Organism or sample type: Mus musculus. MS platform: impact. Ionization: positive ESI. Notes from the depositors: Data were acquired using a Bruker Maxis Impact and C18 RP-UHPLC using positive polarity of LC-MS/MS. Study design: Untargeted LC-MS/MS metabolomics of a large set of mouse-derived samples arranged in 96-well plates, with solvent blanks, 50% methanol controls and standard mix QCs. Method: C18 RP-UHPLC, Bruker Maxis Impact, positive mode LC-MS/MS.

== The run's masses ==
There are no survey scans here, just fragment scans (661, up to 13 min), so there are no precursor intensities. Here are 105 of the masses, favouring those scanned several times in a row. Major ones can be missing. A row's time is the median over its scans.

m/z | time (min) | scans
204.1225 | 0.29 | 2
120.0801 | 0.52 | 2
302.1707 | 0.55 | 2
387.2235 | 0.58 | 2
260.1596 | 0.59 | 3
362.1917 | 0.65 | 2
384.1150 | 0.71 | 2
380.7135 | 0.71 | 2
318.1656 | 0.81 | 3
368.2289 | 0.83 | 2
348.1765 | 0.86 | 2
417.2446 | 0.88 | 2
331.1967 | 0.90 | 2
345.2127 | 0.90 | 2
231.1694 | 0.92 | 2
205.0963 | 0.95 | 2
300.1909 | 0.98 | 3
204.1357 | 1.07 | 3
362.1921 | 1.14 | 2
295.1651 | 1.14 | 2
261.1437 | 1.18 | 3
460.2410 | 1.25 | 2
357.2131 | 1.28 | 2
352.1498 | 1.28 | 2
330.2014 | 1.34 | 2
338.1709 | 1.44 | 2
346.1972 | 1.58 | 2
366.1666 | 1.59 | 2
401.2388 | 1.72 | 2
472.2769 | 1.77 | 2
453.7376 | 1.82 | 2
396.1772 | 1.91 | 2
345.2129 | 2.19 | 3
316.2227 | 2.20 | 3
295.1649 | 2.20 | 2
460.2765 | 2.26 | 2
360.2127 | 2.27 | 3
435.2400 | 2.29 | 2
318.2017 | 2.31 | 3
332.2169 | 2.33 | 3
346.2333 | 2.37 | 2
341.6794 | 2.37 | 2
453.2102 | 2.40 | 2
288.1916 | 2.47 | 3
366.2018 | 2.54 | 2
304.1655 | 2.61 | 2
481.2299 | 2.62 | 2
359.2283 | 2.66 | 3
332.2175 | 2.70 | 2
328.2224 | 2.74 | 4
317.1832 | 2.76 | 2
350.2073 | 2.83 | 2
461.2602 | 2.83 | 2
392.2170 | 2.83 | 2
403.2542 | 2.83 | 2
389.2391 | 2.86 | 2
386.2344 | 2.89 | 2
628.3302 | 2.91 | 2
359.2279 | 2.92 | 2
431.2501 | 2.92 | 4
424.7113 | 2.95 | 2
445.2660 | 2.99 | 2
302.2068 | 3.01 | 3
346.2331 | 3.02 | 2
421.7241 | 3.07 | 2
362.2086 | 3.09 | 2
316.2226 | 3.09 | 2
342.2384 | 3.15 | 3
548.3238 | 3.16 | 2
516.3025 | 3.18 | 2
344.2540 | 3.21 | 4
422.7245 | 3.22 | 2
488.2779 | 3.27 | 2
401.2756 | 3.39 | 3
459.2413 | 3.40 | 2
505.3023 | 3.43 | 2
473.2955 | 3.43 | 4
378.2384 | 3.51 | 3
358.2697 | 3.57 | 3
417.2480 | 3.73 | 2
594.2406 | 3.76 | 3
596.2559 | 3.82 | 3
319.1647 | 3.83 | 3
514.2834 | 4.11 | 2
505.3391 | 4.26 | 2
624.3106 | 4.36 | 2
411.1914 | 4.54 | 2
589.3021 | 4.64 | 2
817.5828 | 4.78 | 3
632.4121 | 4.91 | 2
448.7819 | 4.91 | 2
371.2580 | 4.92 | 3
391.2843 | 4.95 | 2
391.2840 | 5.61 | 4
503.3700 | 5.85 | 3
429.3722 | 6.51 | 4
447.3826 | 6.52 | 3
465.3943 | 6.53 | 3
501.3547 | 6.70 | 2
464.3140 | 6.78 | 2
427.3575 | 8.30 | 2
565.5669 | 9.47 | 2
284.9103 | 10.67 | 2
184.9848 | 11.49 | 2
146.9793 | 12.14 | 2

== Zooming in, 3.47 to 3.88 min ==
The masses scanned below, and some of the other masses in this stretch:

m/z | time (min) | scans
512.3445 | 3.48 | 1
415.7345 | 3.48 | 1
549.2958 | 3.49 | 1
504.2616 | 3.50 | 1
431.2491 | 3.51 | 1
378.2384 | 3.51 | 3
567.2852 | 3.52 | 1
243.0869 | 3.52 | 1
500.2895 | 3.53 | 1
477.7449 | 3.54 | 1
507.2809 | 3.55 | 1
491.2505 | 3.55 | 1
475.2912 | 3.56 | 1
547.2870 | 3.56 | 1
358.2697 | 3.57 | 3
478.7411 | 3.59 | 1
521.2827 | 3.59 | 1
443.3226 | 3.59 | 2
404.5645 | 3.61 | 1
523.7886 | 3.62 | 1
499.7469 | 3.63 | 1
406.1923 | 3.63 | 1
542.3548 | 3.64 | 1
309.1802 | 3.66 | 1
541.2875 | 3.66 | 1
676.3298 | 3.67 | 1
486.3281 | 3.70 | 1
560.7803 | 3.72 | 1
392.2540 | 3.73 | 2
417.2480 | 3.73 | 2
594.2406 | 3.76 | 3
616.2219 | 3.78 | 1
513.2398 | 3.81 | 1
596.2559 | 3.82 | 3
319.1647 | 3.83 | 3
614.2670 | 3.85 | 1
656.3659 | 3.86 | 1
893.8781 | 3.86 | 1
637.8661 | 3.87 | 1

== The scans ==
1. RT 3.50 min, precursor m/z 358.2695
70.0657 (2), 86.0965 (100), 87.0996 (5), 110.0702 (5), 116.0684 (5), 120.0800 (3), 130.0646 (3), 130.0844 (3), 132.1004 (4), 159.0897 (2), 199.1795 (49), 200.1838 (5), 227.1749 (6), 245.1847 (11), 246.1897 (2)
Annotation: Ion C18H36N3O4+, likely [M+H]+ of C18H35N3O4; structure open.
Fragment ions: 245.1847 C12H25N2O3+ | 227.1749 C12H23N2O2+ | 199.1795 C11H23N2O+ | 132.1004 C6H14NO2+ | 110.0702 C5H8N3+ | 86.0965 C5H12N+
Possible structures for C18H35N3O4 [M+H]+ (probability): Leu-leu-leu, CC(C)CC(N)C(=O)NC(CC(C)C)C(=O)NC(CC(C)C)C(=O)O: 15% | Ile-Ile-Ile, CCC(C)C(N)C(=O)NC(C(=O)NC(C(=O)O)C(C)CC)C(C)CC: 4% | none of these: 81%

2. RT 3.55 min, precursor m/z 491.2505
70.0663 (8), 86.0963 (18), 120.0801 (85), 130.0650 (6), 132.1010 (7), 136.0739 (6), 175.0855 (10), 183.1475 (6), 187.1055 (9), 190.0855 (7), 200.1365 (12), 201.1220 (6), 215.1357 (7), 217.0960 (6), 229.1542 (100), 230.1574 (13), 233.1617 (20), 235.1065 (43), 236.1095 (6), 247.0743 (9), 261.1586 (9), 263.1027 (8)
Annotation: Best ion formula, uncertain: C24H35N4O7+.
Fragment ions: 261.1586 C15H21N2O2+ | 247.0743 C17H11O2+ | 235.1065 C12H15N2O3+ | 229.1542 C11H21N2O3+ | 217.0960 C12H13N2O2+ | 201.1220 C9H17N2O3+ | 190.0855 C11H12NO2+ | 183.1475 C10H19N2O+ | 175.0855 C10H11N2O+ | 132.1010 C6H14NO2+ | 130.0650 C9H8N+ | 86.0963 C5H12N+

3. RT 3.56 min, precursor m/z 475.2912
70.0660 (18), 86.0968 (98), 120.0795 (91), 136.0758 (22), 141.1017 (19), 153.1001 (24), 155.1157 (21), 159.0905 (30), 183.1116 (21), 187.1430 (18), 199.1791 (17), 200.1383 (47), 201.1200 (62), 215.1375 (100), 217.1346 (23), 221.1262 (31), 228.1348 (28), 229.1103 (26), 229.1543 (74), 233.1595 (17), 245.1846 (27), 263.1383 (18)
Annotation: Best ion formula, uncertain: C25H39N4O5+.
Fragment ions: 263.1383 C14H19N2O3+ | 245.1846 C12H25N2O3+ | 233.1595 C9H21N4O3+ | 229.1543 C11H21N2O3+ | 221.1262 C12H17N2O2+ | 215.1375 C10H19N2O3+ | 200.1383 C9H18N3O2+ | 199.1791 C11H23N2O+ | 187.1430 C9H19N2O2+ | 183.1116 C9H15N2O2+ | 159.0905 C10H11N2+ | 141.1017 C7H13N2O+ | 136.0758 C8H10NO+ | 86.0968 C5H12N+

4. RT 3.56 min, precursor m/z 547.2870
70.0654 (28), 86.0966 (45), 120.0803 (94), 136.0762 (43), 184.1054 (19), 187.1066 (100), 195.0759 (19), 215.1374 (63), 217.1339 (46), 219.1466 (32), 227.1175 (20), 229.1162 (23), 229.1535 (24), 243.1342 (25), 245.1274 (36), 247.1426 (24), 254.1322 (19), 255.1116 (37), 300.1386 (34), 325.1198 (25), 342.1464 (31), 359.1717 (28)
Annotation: Best ion formula, uncertain: C26H39N6O7+.
Fragment ions: 359.1717 C23H23N2O2+ | 342.1464 C23H20NO2+ | 255.1116 C15H15N2O2+ | 247.1426 C14H19N2O2+ | 245.1274 C14H17N2O2+ | 243.1342 C12H15N6+ | 229.1535 C11H21N2O3+ | 229.1162 C10H17N2O4+ | 227.1175 C14H15N2O+ | 219.1466 C11H17N5+• | 215.1374 C10H19N2O3+ | 195.0759 C9H11N2O3+ | 187.1066 C8H15N2O3+ | 184.1054 C6H12N6O+• | 86.0966 C5H12N+ | 70.0654 C4H8N+

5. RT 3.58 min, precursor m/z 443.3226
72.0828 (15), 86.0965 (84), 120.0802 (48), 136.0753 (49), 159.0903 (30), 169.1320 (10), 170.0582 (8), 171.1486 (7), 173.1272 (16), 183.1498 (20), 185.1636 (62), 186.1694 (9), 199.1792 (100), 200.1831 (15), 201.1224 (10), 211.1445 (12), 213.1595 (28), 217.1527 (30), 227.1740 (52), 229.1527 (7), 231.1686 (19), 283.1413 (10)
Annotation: Ion C22H43N4O5+, likely [M+H]+ of C22H42N4O5; structure open. Likely class: Polypeptides.
Fragment ions: 231.1686 C11H23N2O3+ | 229.1527 C11H21N2O3+ | 227.1740 C12H23N2O2+ | 217.1527 C10H21N2O3+ | 213.1595 C11H21N2O2+ | 201.1224 C9H17N2O3+ | 199.1792 C11H23N2O+ | 185.1636 C10H21N2O+ | 173.1272 C8H17N2O2+ | 171.1486 C9H19N2O+ | 170.0582 C11H8NO+ | 169.1320 C9H17N2O+ | 159.0903 C10H11N2+ | 136.0753 C8H10NO+ | 86.0965 C5H12N+

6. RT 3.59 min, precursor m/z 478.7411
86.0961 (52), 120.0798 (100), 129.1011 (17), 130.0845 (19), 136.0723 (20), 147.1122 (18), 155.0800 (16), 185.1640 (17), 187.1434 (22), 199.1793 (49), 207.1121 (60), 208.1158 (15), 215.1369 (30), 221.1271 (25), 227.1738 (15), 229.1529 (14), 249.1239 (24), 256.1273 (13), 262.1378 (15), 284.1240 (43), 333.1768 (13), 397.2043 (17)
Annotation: Low-mass fragments fit 147.1122 C6H15N2O2+, 86.0961 C5H12N+. Commonly read as 86.0961 (leucine or isoleucine immonium), though other structures fit. No formula scored well. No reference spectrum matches.

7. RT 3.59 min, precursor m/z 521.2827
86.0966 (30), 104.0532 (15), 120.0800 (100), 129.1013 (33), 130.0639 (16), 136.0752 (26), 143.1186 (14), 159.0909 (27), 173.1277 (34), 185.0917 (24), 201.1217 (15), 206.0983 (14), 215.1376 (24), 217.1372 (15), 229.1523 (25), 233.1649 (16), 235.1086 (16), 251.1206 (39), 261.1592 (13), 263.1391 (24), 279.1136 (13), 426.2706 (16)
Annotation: Low-mass fragments fit 173.1277 C8H17N2O2+, 159.0909 C10H11N2+, 136.0752 C8H10NO+, 130.0639 C9H8N+, 86.0966 C5H12N+. Commonly read as 159.0909 (tryptophan immonium), 136.0752 (tyrosine immonium), 130.0639 (indole methylene), though other structures fit. No formula scored well. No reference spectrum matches.

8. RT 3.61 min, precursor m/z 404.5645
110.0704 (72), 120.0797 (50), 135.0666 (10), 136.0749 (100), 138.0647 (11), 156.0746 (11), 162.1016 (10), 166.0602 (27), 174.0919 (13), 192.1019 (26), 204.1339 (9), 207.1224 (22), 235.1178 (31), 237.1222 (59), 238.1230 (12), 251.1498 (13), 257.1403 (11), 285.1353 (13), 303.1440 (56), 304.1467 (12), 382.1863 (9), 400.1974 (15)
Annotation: Low-mass fragments fit 162.1016 C9H12N3+, 138.0647 C6H8N3O+, 136.0749 C8H10NO+, 110.0704 C5H8N3+. Commonly read as 136.0749 (tyrosine immonium), 110.0704 (histidine immonium), though other structures fit. No formula scored well. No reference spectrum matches.

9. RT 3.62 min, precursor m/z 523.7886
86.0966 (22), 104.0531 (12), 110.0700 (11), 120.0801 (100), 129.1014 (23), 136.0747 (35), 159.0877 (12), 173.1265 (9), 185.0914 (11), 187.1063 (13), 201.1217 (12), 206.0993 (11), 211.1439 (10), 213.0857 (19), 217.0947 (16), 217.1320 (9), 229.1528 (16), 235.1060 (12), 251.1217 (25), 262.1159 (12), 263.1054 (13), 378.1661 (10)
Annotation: Low-mass fragments fit 129.1014 C6H13N2O+, 110.0700 C5H8N3+, 86.0966 C5H12N+. Commonly read as 86.0966 (leucine or isoleucine immonium), though other structures fit. No formula scored well. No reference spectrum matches.

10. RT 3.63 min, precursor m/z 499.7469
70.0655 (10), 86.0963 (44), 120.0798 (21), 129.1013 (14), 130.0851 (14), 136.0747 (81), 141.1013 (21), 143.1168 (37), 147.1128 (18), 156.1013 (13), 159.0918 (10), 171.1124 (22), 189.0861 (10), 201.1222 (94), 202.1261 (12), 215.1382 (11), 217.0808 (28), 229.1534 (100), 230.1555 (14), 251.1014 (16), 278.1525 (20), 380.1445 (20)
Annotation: Low-mass fragments fit 156.1013 C8H14NO2+, 141.1013 C7H13N2O+, 86.0963 C5H12N+. Commonly read as 86.0963 (leucine or isoleucine immonium), though other structures fit. No formula scored well. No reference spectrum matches.

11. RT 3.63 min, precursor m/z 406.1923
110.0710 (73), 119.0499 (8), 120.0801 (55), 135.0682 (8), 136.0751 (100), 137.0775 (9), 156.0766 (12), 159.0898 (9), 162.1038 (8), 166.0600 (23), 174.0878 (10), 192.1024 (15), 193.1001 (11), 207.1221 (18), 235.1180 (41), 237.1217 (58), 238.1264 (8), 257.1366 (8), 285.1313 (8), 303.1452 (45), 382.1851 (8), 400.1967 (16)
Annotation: Low-mass fragments fit 136.0751 C8H10NO+. Commonly read as 136.0751 (tyrosine immonium), though other structures fit. No formula scored well. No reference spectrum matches.

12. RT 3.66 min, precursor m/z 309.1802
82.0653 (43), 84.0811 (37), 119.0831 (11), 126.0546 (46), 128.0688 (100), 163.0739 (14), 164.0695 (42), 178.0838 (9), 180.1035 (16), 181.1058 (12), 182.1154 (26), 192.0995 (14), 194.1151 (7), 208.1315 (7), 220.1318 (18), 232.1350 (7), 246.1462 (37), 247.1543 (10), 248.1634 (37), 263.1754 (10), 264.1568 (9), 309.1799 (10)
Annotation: Low-mass fragments fit 126.0546 C6H8NO2+, 82.0653 C5H8N+. No formula scored well. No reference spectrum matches.

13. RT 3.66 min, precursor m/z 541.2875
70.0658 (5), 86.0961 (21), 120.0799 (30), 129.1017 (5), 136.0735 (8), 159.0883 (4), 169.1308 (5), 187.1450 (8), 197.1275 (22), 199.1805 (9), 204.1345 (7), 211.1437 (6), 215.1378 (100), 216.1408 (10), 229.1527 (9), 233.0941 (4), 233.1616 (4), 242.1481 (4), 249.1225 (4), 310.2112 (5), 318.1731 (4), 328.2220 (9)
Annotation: Low-mass fragments fit 129.1017 C6H13N2O+, 86.0961 C5H12N+. Commonly read as 86.0961 (leucine or isoleucine immonium), though other structures fit. Tentative formulas, best first: C28H42N2NaO7+ 0.09. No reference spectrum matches.

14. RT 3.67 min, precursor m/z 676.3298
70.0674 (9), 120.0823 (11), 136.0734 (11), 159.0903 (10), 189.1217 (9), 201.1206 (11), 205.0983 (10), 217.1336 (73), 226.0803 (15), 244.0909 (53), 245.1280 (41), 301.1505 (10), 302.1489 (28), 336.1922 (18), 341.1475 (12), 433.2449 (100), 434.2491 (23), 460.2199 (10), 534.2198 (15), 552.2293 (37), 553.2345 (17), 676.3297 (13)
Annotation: Ion C34H47N5NaO8+, likely [M+Na]+ of C34H47N5O8; structure open. This ion alone may not settle the call.
Fragment ions: 676.3297 precursor | 341.1475 C19H21N2O4+ | 301.1505 C15H22N2NaO3+ | 244.0909 C9H14N3O5+ | 226.0803 C9H12N3O4+ | 201.1206 C7H18N2NaO3+ | 189.1217 C8H17N2O3+ | 159.0903 C10H11N2+

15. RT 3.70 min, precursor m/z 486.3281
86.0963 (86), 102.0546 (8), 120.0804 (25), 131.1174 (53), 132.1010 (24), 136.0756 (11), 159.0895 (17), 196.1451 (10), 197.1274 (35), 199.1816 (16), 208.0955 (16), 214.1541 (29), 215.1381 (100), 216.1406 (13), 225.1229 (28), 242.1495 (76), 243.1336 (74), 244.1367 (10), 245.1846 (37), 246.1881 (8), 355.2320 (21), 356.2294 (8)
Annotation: Ion C23H44N5O6+, likely [M+H]+ of C23H43N5O6; structure open.
Fragment ions: 355.2320 C17H31N4O4+ | 245.1846 C12H25N2O3+ | 243.1336 C11H19N2O4+ | 242.1495 C11H20N3O3+ | 225.1229 C11H17N2O3+ | 215.1381 C10H19N2O3+ | 214.1541 C10H20N3O2+ | 208.0955 C11H14NO3+ | 197.1274 C10H17N2O2+ | 136.0756 C8H10NO+ | 132.1010 C6H14NO2+ | 131.1174 C6H15N2O+ | 102.0546 C4H8NO2+ | 86.0963 C5H12N+

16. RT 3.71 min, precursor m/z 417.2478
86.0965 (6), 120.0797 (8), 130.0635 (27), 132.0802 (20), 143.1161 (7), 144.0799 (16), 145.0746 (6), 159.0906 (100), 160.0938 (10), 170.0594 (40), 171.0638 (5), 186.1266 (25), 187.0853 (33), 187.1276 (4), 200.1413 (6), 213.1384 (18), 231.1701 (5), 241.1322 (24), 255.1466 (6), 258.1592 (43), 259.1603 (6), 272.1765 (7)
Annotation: Tentatively CC(C)CC(NC(=O)C(NC(=O)C(N)Cc1c[nH]c2ccccc12)C(C)C)C(=O)O or a related isomer (C22H32N4O4, [M+H]+).
Fragment ions: 258.1592 C15H20N3O+ | 255.1466 C16H19N2O+ | 241.1322 C15H17N2O+ | 213.1384 C14H17N2+ | 200.1413 C14H18N+ | 187.0853 C11H11N2O+ | 186.1266 C13H16N+ | 170.0594 C11H8NO+ | 159.0906 C10H11N2+ | 145.0746 C9H9N2+ | 144.0799 C10H10N+ | 143.1161 C7H15N2O+ | 132.0802 C9H10N+ | 130.0635 C9H8N+ | 86.0965 C5H12N+
Possible structures for C22H32N4O4 [M+H]+ (probability): CC(C)CC(NC(=O)C(NC(=O)C(N)Cc1c[nH]c2ccccc12)C(C)C)C(=O)O: 24% | CCC(C)C(NC(=O)C(NC(=O)C(N)Cc1c[nH]c2ccccc12)C(C)C)C(=O)O: 7% | none of these: 69%

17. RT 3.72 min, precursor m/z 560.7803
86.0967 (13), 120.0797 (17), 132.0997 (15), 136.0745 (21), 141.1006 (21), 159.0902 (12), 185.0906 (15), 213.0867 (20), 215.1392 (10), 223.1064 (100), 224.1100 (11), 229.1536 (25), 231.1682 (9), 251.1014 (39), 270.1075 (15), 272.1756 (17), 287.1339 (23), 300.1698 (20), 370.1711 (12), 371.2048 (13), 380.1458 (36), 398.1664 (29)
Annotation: Low-mass fragments fit 159.0902 C10H11N2+, 86.0967 C5H12N+. No formula scored well. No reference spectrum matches.

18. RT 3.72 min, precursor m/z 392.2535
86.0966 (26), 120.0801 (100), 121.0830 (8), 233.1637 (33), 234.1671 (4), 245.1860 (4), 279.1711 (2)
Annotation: Tentatively Phe-Leu-Ile, CCC(C)C(NC(=O)C(CC(C)C)NC(=O)C(N)Cc1ccccc1)C(=O)O or a related isomer (C21H33N3O4, [M+H]+). Likely class: Polypeptides.
Fragment ions: 233.1637 C14H21N2O+ | 86.0966 C5H12N+

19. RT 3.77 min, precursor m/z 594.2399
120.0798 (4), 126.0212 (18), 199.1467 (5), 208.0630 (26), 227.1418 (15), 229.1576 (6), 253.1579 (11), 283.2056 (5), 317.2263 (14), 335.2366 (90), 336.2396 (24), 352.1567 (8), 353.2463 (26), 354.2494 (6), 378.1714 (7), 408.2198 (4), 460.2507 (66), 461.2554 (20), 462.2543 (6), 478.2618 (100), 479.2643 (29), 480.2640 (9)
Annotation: Ion C26H44NO10S2+, likely [M+H]+ of C26H43NO10S2; structure open. Likely class: Steroids and steroid derivatives.
Fragment ions: 378.1714 C20H28NO4S+ | 353.2463 C24H33O2+ | 335.2366 C24H31O+ | 253.1579 C18H21O+ | 229.1576 C16H21O+ | 227.1418 C16H19O+ | 208.0630 C7H14NO4S+ | 199.1467 C15H19+ | 126.0212 C2H8NO3S+
Possible structures for C26H43NO10S2 [M+H]+ (probability): CC(CCC(=O)NCCS(=O)(=O)O)C1CCC2C3C(=O)CC4CC(OS(=O)(=O)O)CCC4(C)C3CC(O)C12C (in silico): 4% | CC(CCC(=O)NCCS(=O)(=O)O)C1CCC2C3C(OS(=O)(=O)O)CC4CC(=O)CCC4(C)C3CC(O)C12C (in silico): 3% | CC(CCC(=O)NCCS(=O)(=O)O)C1CCC2C3C(O)CC4CC(=O)CCC4(C)C3CC(OS(=O)(=O)O)C12C (in silico): 3% | none of these: 90%

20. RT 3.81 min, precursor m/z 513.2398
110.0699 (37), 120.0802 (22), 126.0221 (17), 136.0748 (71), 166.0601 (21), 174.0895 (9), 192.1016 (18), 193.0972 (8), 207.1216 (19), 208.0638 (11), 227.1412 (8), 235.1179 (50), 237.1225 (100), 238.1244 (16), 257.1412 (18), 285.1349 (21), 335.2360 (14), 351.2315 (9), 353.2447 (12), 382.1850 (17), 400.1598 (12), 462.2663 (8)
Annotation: Low-mass fragments fit 136.0748 C8H10NO+, 110.0699 C5H8N3+. Commonly read as 136.0748 (tyrosine immonium), 110.0699 (histidine immonium), though other structures fit. No formula scored well. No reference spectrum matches.

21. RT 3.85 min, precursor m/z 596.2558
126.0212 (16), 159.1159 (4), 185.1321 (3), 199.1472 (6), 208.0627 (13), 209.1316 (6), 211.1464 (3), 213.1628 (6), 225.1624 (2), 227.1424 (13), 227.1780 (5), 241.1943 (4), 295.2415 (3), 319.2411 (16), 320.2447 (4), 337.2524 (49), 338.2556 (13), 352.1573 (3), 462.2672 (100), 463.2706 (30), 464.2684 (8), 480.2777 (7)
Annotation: Tentatively 3-Sulfocholyltaurine, CC(CCC(=O)NCCS(=O)(=O)O)C1CCC2C3C(O)CC4CC(OS(=O)(=O)O)CCC4(C)C3CC(O)C12C or a related isomer (C26H45NO10S2, [M+H]+). Likely class: Steroids and steroid derivatives.
Fragment ions: 337.2524 C21H37OS+ | 319.2411 C24H31+ | 241.1943 C18H25+ | 227.1780 C17H23+ | 227.1424 C16H19O+ | 213.1628 C16H21+ | 209.1316 C16H17+ | 208.0627 C7H14NO4S+ | 199.1472 C15H19+ | 159.1159 C12H15+ | 126.0212 C2H8NO3S+
Possible structures for C26H45NO10S2 [M+H]+ (probability): 3-Sulfocholyltaurine, CC(CCC(=O)NCCS(=O)(=O)O)C1CCC2C3C(O)CC4CC(OS(=O)(=O)O)CCC4(C)C3CC(O)C12C: 40% | CC(CCC(=O)NCCS(=O)(=O)O)C1CCC2C3C(OS(=O)(=O)O)CC4CC(O)CCC4(C)C3CC(O)C12C: 13% | CC(CCC(=O)NCCS(=O)(=O)O)C1CCC2C3C(OS(=O)(=O)O)C(O)C4CC(O)CCC4(C)C3CCC12C: 6% | none of these: 41%

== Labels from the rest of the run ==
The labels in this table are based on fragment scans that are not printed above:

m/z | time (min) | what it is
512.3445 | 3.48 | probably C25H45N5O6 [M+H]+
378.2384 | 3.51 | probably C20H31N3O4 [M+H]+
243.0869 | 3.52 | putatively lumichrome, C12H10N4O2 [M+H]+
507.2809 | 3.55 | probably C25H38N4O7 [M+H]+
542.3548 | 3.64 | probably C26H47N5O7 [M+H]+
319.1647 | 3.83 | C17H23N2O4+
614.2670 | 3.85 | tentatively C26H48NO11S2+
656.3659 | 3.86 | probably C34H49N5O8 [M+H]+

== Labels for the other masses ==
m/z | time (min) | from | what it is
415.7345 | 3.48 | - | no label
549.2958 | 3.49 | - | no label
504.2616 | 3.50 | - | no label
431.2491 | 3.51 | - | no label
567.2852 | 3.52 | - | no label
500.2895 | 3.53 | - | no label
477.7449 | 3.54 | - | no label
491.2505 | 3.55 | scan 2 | tentatively C24H35N4O7+
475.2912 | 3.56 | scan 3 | tentatively C25H39N4O5+
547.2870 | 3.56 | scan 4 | tentatively C26H39N6O7+
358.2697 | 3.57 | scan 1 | probably C18H35N3O4 [M+H]+
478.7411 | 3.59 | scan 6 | no label
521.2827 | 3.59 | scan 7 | no label
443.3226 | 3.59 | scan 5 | probably C22H42N4O5 [M+H]+
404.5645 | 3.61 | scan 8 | no label
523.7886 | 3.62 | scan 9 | no label
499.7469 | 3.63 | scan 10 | no label
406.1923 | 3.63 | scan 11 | no label
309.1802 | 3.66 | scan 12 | no label
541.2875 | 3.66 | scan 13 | no label
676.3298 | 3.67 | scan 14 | probably C34H47N5O8 [M+Na]+
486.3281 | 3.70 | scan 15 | probably C23H43N5O6 [M+H]+
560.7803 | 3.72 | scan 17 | no label
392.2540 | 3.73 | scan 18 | tentatively Phe-Leu-Ile or an isomer, C21H33N3O4 [M+H]+
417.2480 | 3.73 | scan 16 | tentatively CC(C)CC(NC(=O)C(NC(=O)C(N)Cc1c[nH]c2ccccc12)C(C)C)C(=O)O or an isomer, C22H32N4O4 [M+H]+
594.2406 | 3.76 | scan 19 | probably C26H43NO10S2 [M+H]+
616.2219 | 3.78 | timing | probably [M+Na]+ of the molecule that gives 594.2406 (C26H43NO10S2)
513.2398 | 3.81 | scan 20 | no label
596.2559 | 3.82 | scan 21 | tentatively 3-Sulfocholyltaurine or an isomer, C26H45NO10S2 [M+H]+
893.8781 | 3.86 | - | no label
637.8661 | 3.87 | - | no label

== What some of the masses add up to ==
- At 3.76 min, 2 masses probably come from one molecule, C26H43NO10S2: 594.2406 [M+H]+ and 616.2219 [M+Na]+.